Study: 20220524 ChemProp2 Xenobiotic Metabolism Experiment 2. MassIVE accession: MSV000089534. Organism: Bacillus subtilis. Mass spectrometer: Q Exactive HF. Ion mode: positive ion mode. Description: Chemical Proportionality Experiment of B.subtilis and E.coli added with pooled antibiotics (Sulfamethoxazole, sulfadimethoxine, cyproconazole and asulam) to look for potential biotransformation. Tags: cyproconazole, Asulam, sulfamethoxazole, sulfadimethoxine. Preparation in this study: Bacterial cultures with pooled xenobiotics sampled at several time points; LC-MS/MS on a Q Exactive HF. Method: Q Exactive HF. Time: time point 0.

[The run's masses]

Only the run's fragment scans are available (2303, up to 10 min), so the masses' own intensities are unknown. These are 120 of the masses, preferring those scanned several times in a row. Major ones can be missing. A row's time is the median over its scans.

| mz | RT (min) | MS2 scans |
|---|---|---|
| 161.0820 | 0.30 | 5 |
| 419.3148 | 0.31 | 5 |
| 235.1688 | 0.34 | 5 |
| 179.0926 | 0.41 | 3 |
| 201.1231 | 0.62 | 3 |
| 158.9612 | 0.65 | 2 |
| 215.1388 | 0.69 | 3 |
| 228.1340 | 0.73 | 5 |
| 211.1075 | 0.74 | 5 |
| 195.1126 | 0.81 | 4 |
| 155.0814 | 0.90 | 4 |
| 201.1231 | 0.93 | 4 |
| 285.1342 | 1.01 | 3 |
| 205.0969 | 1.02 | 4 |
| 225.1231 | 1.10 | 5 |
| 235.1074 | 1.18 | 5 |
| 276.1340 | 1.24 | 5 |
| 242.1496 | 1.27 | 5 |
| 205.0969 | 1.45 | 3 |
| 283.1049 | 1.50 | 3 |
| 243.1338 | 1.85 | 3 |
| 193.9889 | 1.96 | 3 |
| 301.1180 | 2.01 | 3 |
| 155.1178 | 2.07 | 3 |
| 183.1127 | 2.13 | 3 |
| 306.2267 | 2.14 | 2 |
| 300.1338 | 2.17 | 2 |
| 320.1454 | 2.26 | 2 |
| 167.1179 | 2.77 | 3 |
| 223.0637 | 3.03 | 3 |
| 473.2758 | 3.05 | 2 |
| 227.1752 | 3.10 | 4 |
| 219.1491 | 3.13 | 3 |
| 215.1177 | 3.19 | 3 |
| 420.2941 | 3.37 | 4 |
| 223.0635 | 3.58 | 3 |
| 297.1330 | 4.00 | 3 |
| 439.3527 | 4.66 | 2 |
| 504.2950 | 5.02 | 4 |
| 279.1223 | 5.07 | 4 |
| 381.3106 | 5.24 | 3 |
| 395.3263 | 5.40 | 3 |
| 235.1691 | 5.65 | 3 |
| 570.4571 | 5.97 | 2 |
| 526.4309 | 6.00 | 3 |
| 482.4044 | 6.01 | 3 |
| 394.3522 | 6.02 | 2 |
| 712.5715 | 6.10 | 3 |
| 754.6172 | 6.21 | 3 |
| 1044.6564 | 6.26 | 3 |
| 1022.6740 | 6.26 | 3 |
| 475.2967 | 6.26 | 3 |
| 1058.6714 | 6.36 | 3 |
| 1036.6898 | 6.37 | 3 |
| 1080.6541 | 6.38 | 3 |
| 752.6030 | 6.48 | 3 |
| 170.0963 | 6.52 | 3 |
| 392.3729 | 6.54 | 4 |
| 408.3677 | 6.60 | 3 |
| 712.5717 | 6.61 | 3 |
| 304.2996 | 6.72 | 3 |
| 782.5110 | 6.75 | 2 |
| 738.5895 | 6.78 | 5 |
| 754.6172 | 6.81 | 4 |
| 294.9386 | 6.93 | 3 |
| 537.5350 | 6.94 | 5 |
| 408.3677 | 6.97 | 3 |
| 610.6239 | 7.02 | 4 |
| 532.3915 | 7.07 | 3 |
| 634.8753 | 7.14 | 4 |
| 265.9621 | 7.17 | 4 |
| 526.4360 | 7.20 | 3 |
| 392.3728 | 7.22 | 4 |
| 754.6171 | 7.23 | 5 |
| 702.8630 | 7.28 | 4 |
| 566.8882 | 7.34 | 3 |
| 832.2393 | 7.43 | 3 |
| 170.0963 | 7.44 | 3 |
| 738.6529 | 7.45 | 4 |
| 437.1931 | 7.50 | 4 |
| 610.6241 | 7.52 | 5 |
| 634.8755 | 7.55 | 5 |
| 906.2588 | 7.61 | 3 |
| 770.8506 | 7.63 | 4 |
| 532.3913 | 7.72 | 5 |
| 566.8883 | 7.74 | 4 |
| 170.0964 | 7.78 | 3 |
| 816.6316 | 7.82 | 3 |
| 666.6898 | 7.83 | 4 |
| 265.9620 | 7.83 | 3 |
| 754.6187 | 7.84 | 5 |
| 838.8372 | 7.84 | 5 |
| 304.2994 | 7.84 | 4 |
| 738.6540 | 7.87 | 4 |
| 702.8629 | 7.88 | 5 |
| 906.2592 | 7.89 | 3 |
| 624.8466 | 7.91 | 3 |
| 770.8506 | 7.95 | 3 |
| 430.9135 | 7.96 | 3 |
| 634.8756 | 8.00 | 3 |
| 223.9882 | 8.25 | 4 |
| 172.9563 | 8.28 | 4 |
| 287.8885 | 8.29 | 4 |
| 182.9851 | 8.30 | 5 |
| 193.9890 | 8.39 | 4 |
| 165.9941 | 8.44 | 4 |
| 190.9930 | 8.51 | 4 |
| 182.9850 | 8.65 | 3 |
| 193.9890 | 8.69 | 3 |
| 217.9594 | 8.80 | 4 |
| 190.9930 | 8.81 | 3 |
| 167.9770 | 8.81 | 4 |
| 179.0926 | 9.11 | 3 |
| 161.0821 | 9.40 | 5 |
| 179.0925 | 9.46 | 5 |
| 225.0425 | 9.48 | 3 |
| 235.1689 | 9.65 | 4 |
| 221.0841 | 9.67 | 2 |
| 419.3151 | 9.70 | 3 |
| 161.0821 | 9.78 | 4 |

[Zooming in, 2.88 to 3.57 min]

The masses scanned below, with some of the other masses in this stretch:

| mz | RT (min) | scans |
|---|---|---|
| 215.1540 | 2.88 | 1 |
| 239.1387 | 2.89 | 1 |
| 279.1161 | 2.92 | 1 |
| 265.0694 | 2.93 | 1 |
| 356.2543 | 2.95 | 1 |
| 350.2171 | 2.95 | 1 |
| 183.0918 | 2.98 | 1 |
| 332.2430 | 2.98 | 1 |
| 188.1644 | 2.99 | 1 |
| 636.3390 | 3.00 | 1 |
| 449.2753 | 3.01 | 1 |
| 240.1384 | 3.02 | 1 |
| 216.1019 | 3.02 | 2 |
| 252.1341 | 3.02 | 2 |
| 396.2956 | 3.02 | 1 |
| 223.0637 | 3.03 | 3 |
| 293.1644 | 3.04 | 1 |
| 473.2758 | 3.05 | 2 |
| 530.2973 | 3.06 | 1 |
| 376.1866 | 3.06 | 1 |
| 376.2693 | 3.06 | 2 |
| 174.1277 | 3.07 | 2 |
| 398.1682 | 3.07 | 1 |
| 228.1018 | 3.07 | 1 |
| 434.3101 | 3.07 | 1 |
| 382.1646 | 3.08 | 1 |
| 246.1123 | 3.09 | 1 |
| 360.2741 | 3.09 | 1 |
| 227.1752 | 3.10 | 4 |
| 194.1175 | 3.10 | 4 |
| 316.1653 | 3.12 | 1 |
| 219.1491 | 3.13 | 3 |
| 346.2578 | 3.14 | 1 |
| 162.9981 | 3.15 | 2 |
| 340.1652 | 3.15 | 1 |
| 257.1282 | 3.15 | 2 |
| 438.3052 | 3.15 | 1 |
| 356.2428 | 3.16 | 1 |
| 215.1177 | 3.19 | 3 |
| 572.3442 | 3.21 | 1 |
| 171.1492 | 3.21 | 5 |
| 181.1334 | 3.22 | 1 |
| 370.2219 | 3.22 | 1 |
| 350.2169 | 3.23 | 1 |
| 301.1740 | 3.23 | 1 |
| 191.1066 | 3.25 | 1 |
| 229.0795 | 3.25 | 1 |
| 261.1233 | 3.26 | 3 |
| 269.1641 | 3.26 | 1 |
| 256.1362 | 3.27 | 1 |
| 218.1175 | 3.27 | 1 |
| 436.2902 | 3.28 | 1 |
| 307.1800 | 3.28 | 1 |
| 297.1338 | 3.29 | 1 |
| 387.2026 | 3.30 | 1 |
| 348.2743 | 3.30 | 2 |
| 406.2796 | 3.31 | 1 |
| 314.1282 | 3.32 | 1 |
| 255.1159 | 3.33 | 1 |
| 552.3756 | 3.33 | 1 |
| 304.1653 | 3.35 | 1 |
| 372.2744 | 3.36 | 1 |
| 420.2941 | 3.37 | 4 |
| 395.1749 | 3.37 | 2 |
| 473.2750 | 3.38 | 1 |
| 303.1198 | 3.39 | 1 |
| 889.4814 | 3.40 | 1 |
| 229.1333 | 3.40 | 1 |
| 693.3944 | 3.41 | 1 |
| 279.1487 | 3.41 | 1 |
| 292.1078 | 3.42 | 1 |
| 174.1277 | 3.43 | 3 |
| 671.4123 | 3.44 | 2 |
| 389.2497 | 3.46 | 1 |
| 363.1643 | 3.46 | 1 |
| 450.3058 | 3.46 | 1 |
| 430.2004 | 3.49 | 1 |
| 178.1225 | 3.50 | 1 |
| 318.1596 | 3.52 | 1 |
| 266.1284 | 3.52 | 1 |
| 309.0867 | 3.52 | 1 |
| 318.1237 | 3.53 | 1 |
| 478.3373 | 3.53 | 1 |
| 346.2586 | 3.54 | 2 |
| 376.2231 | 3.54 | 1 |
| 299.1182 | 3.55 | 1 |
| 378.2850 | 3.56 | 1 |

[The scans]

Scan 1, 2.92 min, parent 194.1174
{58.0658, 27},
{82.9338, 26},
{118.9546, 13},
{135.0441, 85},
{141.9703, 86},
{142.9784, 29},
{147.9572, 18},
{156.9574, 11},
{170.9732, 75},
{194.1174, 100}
Composition C11H16NO2+; not identified further. This scan alone may not settle the call. Much of the strong signal is not assigned to this ion.

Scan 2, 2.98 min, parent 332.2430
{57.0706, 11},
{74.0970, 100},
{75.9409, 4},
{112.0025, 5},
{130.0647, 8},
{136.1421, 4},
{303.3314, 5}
Tentative composition C17H34NO5+.
Assigned peaks: 57.0706 = C4H9+; 74.0970 = C4H12N+; 112.0025 = C4H2NO3+; 130.0647 = C9H8N+

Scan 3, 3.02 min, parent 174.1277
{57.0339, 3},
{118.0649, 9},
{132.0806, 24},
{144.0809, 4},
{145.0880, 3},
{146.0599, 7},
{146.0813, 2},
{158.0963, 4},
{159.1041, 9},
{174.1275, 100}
Likely 2,2,4-Trimethyl-1,2-dihydroquinoline, CC1=CC(C)(C)Nc2ccccc21 or a close isomer (C12H15N, [M+H]+).
Candidates for C12H15N [M+H]+, with the chance of each: 2,2,4-Trimethyl-1,2-dihydroquinoline, CC1=CC(C)(C)Nc2ccccc21 (38%); something else (62%)
Assigned peaks: 118.0649 = C8H8N+; 132.0806 = C9H10N+; 144.0809 = C10H10N+; 145.0880 = C10H11N+•; 158.0963 = C11H12N+; 159.1041 = C11H13N+•; 174.1275 = precursor

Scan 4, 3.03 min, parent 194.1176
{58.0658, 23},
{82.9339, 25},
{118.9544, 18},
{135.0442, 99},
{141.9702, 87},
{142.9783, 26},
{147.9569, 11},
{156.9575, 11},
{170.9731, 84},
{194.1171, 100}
Composition C11H16NO2+; not identified further. This scan alone may not settle the call. Much of the strong signal is not assigned to this ion.

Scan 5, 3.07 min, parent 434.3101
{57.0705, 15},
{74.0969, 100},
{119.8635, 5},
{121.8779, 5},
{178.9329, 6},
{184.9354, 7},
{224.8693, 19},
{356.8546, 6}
Ranked ion formulas (unconfirmed): C22H44NO7+, score 0.14. By mass alone: 74.0969 C4H12N+.

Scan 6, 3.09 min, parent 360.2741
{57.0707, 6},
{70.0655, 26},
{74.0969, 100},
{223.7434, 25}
Tentative composition C19H38NO5+.
Assigned peaks: 57.0707 = C4H9+; 70.0655 = C4H8N+; 74.0969 = C4H12N+

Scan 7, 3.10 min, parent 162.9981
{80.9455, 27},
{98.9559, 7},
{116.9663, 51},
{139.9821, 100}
Likely inorganic or metal-containing ion.

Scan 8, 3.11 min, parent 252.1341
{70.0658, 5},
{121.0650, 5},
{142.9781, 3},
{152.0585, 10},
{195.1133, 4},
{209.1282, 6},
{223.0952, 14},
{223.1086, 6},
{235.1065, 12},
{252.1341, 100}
C12H18N3O3+; most likely C12H17N3O3 as [M+H]+. No structure assigned. This scan alone may not settle the call.
Assigned peaks: 70.0658 = C4H8N+; 121.0650 = C8H9O+; 152.0585 = C7H8N2O2+•; 195.1133 = C10H15N2O2+; 209.1282 = C11H17N2O2+; 223.0952 = C10H13N3O3+•; 223.1086 = C11H15N2O3+; 252.1341 = precursor

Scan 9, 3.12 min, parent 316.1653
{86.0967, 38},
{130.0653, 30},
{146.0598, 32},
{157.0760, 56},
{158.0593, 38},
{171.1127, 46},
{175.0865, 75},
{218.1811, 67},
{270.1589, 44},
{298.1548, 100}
[M+H]+ of C17H21N3O3; a weak lead is CC(C)CC1NC(=O)C2CC3(O)c4ccccc4NC3N2C1=O or something close to it. Class: Indoles and derivatives.
Assigned peaks: 86.0967 = C5H12N+; 130.0653 = C9H8N+; 146.0598 = C9H8NO+; 157.0760 = C10H9N2+; 158.0593 = C10H8NO+; 171.1127 = C8H15N2O2+; 175.0865 = C10H11N2O+; 298.1548 = C17H20N3O2+

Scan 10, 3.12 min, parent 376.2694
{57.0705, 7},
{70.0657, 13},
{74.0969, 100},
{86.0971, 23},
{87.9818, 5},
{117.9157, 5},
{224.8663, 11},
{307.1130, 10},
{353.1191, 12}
Ranked ion formulas (unconfirmed): C19H38NO6+, score 0.13. By mass alone: 74.0969 C4H12N+.

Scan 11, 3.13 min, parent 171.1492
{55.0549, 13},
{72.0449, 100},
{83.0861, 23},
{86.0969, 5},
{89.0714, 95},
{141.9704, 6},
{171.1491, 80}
C9H19N2O+; most likely C9H18N2O as [M+H]+. No structure assigned.
Candidates for C9H18N2O [M+H]+, with the chance of each: 3-Cyclohexyl-1,1-dimethylurea, CN(C)C(=O)NC1CCCCC1 (38%); something else (62%)
Assigned peaks: 55.0549 = C4H7+; 72.0449 = C3H6NO+; 83.0861 = C6H11+; 86.0969 = C5H12N+; 89.0714 = C3H9N2O+; 171.1491 = precursor

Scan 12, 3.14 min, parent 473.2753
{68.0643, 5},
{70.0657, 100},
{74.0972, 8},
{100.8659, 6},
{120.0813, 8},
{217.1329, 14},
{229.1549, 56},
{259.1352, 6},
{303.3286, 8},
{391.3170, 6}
C25H37N4O5+; most likely C25H36N4O5 as [M+H]+. No structure assigned. Class: Polypeptides.
Candidates for C25H36N4O5 [M+H]+, with the chance of each: CCC(C)C(NC(=O)C1CCCN1C(=O)C(Cc1ccccc1)NC(=O)C1CCCN1)C(=O)O (in silico) (16%); CC(C)CC(NC(=O)C1CCCN1C(=O)C(Cc1ccccc1)NC(=O)C1CCCN1)C(=O)O (in silico) (5%); something else (79%)
Assigned peaks: 70.0657 = C4H8N+; 74.0972 = C4H12N+; 120.0813 = C8H10N+; 217.1329 = C13H17N2O+; 229.1549 = C11H21N2O3+

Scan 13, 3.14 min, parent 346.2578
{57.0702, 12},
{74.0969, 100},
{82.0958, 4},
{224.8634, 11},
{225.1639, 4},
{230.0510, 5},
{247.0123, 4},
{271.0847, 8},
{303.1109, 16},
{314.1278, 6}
Ranked ion formulas (unconfirmed): C18H36NO5+, score 0.37. By mass alone: 74.0969 C4H12N+, 57.0702 C4H9+.

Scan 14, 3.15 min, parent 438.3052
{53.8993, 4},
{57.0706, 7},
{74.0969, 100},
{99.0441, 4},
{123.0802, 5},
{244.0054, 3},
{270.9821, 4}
Ranked ion formulas (unconfirmed): C21H44NO8+, score 0.47. By mass alone: 74.0969 C4H12N+.

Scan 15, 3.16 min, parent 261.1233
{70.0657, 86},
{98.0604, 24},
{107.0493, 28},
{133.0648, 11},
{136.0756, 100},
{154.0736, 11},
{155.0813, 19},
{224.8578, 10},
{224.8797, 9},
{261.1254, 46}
Putatively cyclo(tyrosyl-prolyl) (C14H16N2O3, [M+H]+): O=C1C(Cc2ccc(O)cc2)N=C(O)C2CCCN12 A positional isomer or stereoisomer could give the same spectrum.
Assigned peaks: 70.0657 = C4H8N+ pyrrolinium (proline/pyrrolidine immonium); 98.0604 = C5H8NO+; 107.0493 = C7H7O+ hydroxybenzyl; 136.0756 = C8H10NO+ tyrosine immonium; 154.0736 = C7H10N2O2+•; 155.0813 = C7H11N2O2+; 261.1254 = precursor

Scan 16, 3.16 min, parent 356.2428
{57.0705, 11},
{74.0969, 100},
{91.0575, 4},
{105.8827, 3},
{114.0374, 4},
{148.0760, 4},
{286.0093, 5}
Tentative composition C19H34NO5+.
Assigned peaks: 57.0705 = C4H9+; 74.0969 = C4H12N+

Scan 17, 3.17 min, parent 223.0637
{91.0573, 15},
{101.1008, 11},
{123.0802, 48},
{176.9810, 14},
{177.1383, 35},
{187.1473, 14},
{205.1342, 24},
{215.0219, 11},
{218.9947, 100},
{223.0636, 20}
Not annotated.

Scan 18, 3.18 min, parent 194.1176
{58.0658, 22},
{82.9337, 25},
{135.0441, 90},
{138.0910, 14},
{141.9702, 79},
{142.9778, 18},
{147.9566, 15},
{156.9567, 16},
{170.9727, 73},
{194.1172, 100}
Composition C11H16NO2+; not identified further. This scan alone may not settle the call. Much of the strong signal is not assigned to this ion.

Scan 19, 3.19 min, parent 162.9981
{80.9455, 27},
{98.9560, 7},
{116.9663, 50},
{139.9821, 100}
Likely inorganic or metal-containing ion.

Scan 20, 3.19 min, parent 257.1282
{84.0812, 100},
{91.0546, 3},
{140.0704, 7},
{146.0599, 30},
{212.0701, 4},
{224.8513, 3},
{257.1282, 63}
Composition C15H17N2O2+; not identified further.
Assigned peaks: 84.0812 = C5H10N+; 140.0704 = C7H10NO2+; 146.0599 = C9H8NO+; 257.1282 = precursor

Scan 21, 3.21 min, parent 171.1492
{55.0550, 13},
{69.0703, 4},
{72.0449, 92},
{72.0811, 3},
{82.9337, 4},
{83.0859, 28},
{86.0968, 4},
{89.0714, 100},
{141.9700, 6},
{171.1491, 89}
C9H19N2O+; most likely C9H18N2O as [M+H]+. No structure assigned.
Candidates for C9H18N2O [M+H]+, with the chance of each: 3-Cyclohexyl-1,1-dimethylurea, CN(C)C(=O)NC1CCCCC1 (38%); something else (62%)
Assigned peaks: 55.0550 = C4H7+; 69.0703 = C5H9+; 72.0449 = C3H6NO+; 83.0859 = C6H11+; 86.0968 = C5H12N+; 89.0714 = C3H9N2O+; 171.1491 = precursor

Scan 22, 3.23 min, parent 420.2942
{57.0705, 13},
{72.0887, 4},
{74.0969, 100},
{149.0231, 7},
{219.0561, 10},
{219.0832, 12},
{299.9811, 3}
Ranked ion formulas (unconfirmed): C21H42NO7+, score 0.14. By mass alone: 149.0231 C8H5O3+, 74.0969 C4H12N+.

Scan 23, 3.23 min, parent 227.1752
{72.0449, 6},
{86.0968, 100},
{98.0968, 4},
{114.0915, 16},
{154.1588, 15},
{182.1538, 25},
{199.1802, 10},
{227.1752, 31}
Composition C12H23N2O2+; not identified further.
Assigned peaks: 72.0449 = C3H6NO+; 86.0968 = C5H12N+; 114.0915 = C6H12NO+; 154.1588 = C10H20N+; 182.1538 = C11H20NO+; 199.1802 = C11H23N2O+; 227.1752 = precursor

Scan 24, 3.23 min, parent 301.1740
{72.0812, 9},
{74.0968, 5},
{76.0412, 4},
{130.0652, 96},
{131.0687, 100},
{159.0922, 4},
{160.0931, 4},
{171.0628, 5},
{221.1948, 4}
By mass alone: 130.0652 C9H8N+, 72.0812 C4H10N+.

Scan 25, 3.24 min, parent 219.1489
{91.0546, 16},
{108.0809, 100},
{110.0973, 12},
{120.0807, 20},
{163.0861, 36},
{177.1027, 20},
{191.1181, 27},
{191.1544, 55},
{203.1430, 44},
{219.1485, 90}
Composition C13H19N2O+; not identified further.
Assigned peaks: 91.0546 = C7H7+; 108.0809 = C7H10N+; 110.0973 = C7H12N+; 120.0807 = C8H10N+; 163.0861 = C9H11N2O+; 177.1027 = C10H13N2O+; 191.1181 = C11H15N2O+; 191.1544 = C12H19N2+; 219.1485 = precursor

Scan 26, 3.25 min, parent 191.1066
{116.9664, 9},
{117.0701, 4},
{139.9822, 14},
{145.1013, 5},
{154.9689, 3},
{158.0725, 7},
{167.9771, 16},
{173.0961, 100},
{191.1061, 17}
Composition C12H15O2+; not identified further.
Candidates for C12H14O2 [M+H]+, with the chance of each: Ligustilide, CCCC=C1OC(=O)C2=C1CCC=C2 (14%); something else (86%)
Assigned peaks: 145.1013 = C11H13+; 173.0961 = C12H13O+; 191.1061 = precursor

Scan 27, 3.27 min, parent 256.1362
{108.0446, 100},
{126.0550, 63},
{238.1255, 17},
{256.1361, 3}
Level 4: C13H21NO2S | [M+H]+.
Assigned peaks: 108.0446 = C6H6NO+; 126.0550 = C6H8NO2+; 238.1255 = C13H20NOS+; 256.1361 = precursor

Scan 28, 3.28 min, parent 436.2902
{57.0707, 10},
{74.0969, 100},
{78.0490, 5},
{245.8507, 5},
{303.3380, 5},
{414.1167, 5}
Ranked ion formulas (unconfirmed): C21H42NO8+, score 0.25. By mass alone: 74.0969 C4H12N+.

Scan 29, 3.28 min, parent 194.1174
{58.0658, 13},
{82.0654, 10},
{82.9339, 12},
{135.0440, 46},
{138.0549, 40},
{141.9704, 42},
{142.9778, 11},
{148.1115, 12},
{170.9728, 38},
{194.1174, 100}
Composition C11H16NO2+; not identified further. This scan alone may not settle the call.
Assigned peaks: 58.0658 = C3H8N+; 82.0654 = C5H8N+; 135.0440 = C8H7O2+; 138.0549 = C7H8NO2+; 148.1115 = C10H14N+; 194.1174 = precursor

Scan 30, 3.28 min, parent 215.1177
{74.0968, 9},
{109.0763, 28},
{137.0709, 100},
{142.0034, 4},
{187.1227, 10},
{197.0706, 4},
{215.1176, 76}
C13H15N2O+; most likely C13H14N2O as [M+H]+. No structure assigned.
Candidates for C13H14N2O [M+H]+, with the chance of each: Butrepyrazinone, Cc1nc(Cc2ccccc2)c(=O)[nH]c1C (13%); something else (87%)
Assigned peaks: 109.0763 = C6H9N2+; 137.0709 = C7H9N2O+; 187.1227 = C12H15N2+; 215.1176 = precursor

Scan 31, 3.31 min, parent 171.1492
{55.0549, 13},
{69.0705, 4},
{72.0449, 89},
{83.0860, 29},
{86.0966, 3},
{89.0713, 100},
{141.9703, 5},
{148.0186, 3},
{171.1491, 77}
C9H19N2O+; most likely C9H18N2O as [M+H]+. No structure assigned.
Candidates for C9H18N2O [M+H]+, with the chance of each: 3-Cyclohexyl-1,1-dimethylurea, CN(C)C(=O)NC1CCCCC1 (38%); something else (62%)
Assigned peaks: 55.0549 = C4H7+; 69.0705 = C5H9+; 72.0449 = C3H6NO+; 83.0860 = C6H11+; 89.0713 = C3H9N2O+; 171.1491 = precursor

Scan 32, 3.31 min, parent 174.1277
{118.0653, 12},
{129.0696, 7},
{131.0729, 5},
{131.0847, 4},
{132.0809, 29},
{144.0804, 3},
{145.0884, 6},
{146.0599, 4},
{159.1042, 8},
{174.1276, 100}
Tentatively 2,2,4-Trimethyl-1,2-dihydroquinoline, CC1=CC(C)(C)Nc2ccccc21 (C12H15N, [M+H]+).
Candidates for C12H15N [M+H]+, with the chance of each: 2,2,4-Trimethyl-1,2-dihydroquinoline, CC1=CC(C)(C)Nc2ccccc21 (68%); something else (32%)
Assigned peaks: 118.0653 = C8H8N+; 129.0696 = C10H9+; 131.0729 = C9H9N+•; 131.0847 = C10H11+; 132.0809 = C9H10N+; 144.0804 = C10H10N+; 145.0884 = C10H11N+•; 159.1042 = C11H13N+•; 174.1276 = precursor

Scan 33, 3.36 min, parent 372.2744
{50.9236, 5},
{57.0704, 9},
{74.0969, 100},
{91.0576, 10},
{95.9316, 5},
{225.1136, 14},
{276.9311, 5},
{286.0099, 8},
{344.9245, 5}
Tentative composition C20H38NO5+.
Assigned peaks: 57.0704 = C4H9+; 74.0969 = C4H12N+

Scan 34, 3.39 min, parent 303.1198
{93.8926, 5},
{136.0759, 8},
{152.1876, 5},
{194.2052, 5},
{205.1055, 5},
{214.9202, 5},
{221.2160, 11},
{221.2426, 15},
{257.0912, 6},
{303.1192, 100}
Composition C15H20NaO5+; not identified further. Another ion of the same compound would help confirm this.

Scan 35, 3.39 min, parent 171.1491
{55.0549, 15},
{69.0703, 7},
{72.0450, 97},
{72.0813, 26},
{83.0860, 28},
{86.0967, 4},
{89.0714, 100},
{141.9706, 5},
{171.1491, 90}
C9H19N2O+; most likely C9H18N2O as [M+H]+. No structure assigned.
Candidates for C9H18N2O [M+H]+, with the chance of each: 3-Cyclohexyl-1,1-dimethylurea, CN(C)C(=O)NC1CCCCC1 (17%); something else (83%)
Assigned peaks: 55.0549 = C4H7+; 69.0703 = C5H9+; 72.0450 = C3H6NO+; 72.0813 = C4H10N+; 83.0860 = C6H11+; 89.0714 = C3H9N2O+; 171.1491 = precursor

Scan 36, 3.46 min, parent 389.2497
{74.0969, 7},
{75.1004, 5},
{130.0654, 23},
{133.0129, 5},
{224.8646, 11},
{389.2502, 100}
By mass alone: 130.0654 C9H8N+, 74.0969 C4H12N+.

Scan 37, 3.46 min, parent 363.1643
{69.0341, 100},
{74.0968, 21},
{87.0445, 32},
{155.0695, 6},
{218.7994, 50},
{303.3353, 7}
Tentatively CC(O)CC(=O)OC(C)CC(=O)OC(C)CC(=O)OC(C)CC(=O)O (C16H26O9, [M+H]+). Class: Carboxylic acids and derivatives. This scan alone may not settle the call.
Candidates for C16H26O9 [M+H]+, with the chance of each: CC(O)CC(=O)OC(C)CC(=O)OC(C)CC(=O)OC(C)CC(=O)O (65%); something else (35%)
Assigned peaks: 69.0341 = C4H5O+; 87.0445 = C4H7O2+; 155.0695 = C8H11O3+

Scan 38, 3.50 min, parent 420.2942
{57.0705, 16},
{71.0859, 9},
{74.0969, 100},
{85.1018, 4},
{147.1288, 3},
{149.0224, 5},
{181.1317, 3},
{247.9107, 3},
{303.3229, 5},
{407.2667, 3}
Ranked ion formulas (unconfirmed): C21H42NO7+, score 0.11. By mass alone: 74.0969 C4H12N+, 71.0859 C5H11+.

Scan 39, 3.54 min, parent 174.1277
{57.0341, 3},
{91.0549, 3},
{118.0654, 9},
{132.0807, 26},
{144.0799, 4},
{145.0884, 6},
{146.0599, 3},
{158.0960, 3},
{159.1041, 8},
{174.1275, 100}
[M+H]+ of C12H15N, probably 2,2,4-Trimethyl-1,2-dihydroquinoline, CC1=CC(C)(C)Nc2ccccc21.
Candidates for C12H15N [M+H]+, with the chance of each: 2,2,4-Trimethyl-1,2-dihydroquinoline, CC1=CC(C)(C)Nc2ccccc21 (76%); something else (24%)
Assigned peaks: 91.0549 = C7H7+; 118.0654 = C8H8N+; 132.0807 = C9H10N+; 144.0799 = C10H10N+; 145.0884 = C10H11N+•; 158.0960 = C11H12N+; 159.1041 = C11H13N+•; 174.1275 = precursor

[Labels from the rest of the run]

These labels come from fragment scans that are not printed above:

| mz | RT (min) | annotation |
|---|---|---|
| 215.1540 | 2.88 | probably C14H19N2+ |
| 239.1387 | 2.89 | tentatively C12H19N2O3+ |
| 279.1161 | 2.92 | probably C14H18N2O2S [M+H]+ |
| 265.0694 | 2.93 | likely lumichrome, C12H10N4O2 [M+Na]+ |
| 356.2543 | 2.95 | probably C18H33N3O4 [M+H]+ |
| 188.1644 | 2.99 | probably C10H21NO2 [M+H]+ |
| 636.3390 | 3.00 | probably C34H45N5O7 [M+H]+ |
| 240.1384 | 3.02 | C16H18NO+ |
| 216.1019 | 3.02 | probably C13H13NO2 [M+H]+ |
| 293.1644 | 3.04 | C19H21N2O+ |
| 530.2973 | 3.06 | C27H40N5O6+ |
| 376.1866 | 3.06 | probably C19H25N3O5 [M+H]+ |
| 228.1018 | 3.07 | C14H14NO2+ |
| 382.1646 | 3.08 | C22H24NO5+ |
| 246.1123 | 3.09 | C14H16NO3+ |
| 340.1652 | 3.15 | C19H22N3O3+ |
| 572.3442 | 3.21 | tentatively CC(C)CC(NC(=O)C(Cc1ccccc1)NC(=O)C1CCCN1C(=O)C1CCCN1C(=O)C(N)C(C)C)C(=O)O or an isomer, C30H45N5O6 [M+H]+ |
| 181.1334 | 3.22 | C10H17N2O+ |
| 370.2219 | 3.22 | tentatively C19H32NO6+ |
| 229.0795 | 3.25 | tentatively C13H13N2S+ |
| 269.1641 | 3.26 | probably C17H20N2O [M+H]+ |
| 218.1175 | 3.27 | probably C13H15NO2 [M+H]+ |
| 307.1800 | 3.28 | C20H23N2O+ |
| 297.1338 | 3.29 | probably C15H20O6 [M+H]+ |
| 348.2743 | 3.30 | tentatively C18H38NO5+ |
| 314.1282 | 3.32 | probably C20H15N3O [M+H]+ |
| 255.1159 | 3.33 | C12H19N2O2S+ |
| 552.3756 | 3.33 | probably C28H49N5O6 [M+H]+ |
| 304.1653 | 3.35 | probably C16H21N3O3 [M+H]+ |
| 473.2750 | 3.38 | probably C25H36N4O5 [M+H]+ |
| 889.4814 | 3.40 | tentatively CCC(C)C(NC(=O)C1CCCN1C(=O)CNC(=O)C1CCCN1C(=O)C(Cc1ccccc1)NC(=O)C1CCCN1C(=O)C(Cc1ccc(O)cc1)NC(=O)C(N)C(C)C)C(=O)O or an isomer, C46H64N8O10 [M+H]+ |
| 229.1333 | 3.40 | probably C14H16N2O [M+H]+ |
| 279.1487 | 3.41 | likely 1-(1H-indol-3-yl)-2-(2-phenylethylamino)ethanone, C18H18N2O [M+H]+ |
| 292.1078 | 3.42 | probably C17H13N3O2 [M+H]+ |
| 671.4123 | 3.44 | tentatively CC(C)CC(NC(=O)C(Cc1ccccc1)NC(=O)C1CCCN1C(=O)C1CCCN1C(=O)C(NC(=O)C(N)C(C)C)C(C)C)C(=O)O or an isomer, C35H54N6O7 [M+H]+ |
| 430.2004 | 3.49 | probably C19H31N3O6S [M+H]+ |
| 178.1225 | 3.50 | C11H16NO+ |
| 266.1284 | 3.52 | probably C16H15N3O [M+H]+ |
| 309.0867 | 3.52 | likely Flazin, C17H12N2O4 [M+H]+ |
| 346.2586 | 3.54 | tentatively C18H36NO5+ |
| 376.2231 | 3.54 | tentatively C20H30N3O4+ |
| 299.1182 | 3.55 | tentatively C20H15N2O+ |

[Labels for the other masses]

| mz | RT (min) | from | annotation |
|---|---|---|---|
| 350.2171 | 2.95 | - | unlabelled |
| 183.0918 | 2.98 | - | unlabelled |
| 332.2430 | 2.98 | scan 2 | tentatively C17H34NO5+ |
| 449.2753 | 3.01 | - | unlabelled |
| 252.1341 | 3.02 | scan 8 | probably C12H17N3O3 [M+H]+ |
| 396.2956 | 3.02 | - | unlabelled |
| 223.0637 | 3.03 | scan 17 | unlabelled |
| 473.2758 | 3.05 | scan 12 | probably C25H36N4O5 [M+H]+ |
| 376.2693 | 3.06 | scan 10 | unlabelled |
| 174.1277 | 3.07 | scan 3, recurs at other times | likely 2,2,4-Trimethyl-1,2-dihydroquinoline or an isomer, C12H15N [M+H]+, usually a lab contaminant (perhaps background, or a peak's tail) |
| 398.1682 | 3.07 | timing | probably [M+Na]+ of the molecule that gives 376.1866 (C19H25N3O5) |
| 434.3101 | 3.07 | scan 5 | unlabelled |
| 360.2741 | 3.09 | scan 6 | tentatively C19H38NO5+ |
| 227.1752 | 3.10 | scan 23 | C12H23N2O2+ |
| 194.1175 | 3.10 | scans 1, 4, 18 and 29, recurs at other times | probably C11H16NO2+ (the spectrum may be mixed) (perhaps background, or a peak's tail) |
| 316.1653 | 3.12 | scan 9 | tentatively CC(C)CC1NC(=O)C2CC3(O)c4ccccc4NC3N2C1=O or an isomer, C17H21N3O3 [M+H]+ |
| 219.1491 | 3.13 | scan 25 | C13H19N2O+ |
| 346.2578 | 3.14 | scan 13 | unlabelled |
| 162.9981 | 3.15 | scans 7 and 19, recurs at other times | probably an inorganic or metal-containing ion (perhaps background, or a peak's tail) |
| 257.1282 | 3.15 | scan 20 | C15H17N2O2+ |
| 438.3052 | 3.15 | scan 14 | unlabelled |
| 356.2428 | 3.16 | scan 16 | tentatively C19H34NO5+ |
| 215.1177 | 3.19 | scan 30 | probably C13H14N2O [M+H]+ |
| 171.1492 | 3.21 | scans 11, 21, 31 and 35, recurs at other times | probably C9H18N2O [M+H]+ (perhaps background, or a peak's tail) |
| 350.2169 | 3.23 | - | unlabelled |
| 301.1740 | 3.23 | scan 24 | unlabelled |
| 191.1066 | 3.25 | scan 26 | C12H15O2+ |
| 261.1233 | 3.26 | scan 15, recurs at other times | putatively cyclo(tyrosyl-prolyl), C14H16N2O3 [M+H]+ (perhaps background, or a peak's tail) |
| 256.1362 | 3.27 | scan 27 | probably C13H21NO2S [M+H]+ |
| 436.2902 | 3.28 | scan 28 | unlabelled |
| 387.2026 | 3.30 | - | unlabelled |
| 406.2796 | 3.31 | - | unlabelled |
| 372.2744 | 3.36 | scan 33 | tentatively C20H38NO5+ |
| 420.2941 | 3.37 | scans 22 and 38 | unlabelled |
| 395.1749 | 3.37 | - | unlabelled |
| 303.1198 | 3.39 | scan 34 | probably C15H20NaO5+ |
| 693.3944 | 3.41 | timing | probably [M+Na]+ of the molecule that gives 671.4123 (C35H54N6O7) |
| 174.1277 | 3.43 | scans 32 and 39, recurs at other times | likely 2,2,4-Trimethyl-1,2-dihydroquinoline, C12H15N [M+H]+, usually a lab contaminant (perhaps background, or a peak's tail) |
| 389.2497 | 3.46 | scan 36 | unlabelled |
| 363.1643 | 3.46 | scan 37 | tentatively CC(O)CC(=O)OC(C)CC(=O)OC(C)CC(=O)OC(C)CC(=O)O, C16H26O9 [M+H]+ |
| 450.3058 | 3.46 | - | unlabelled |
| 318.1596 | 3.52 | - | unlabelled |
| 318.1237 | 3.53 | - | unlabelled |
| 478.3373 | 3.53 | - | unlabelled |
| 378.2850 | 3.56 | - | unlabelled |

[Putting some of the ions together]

- At 3.06 min, 2 masses probably come from one molecule, C19H25N3O5: 376.1866 [M+H]+ and 398.1682 [M+Na]+.
- At 3.44 min, 2 masses probably come from one molecule, tentatively CC(C)CC(NC(=O)C(Cc1ccccc1)NC(=O)C1CCCN1C(=O)C1CCCN1C(=O)C(NC(=O)C(N)C(C)C)C(C)C)C(=O)O or an isomer (C35H54N6O7): 671.4123 [M+H]+ and 693.3944 [M+Na]+.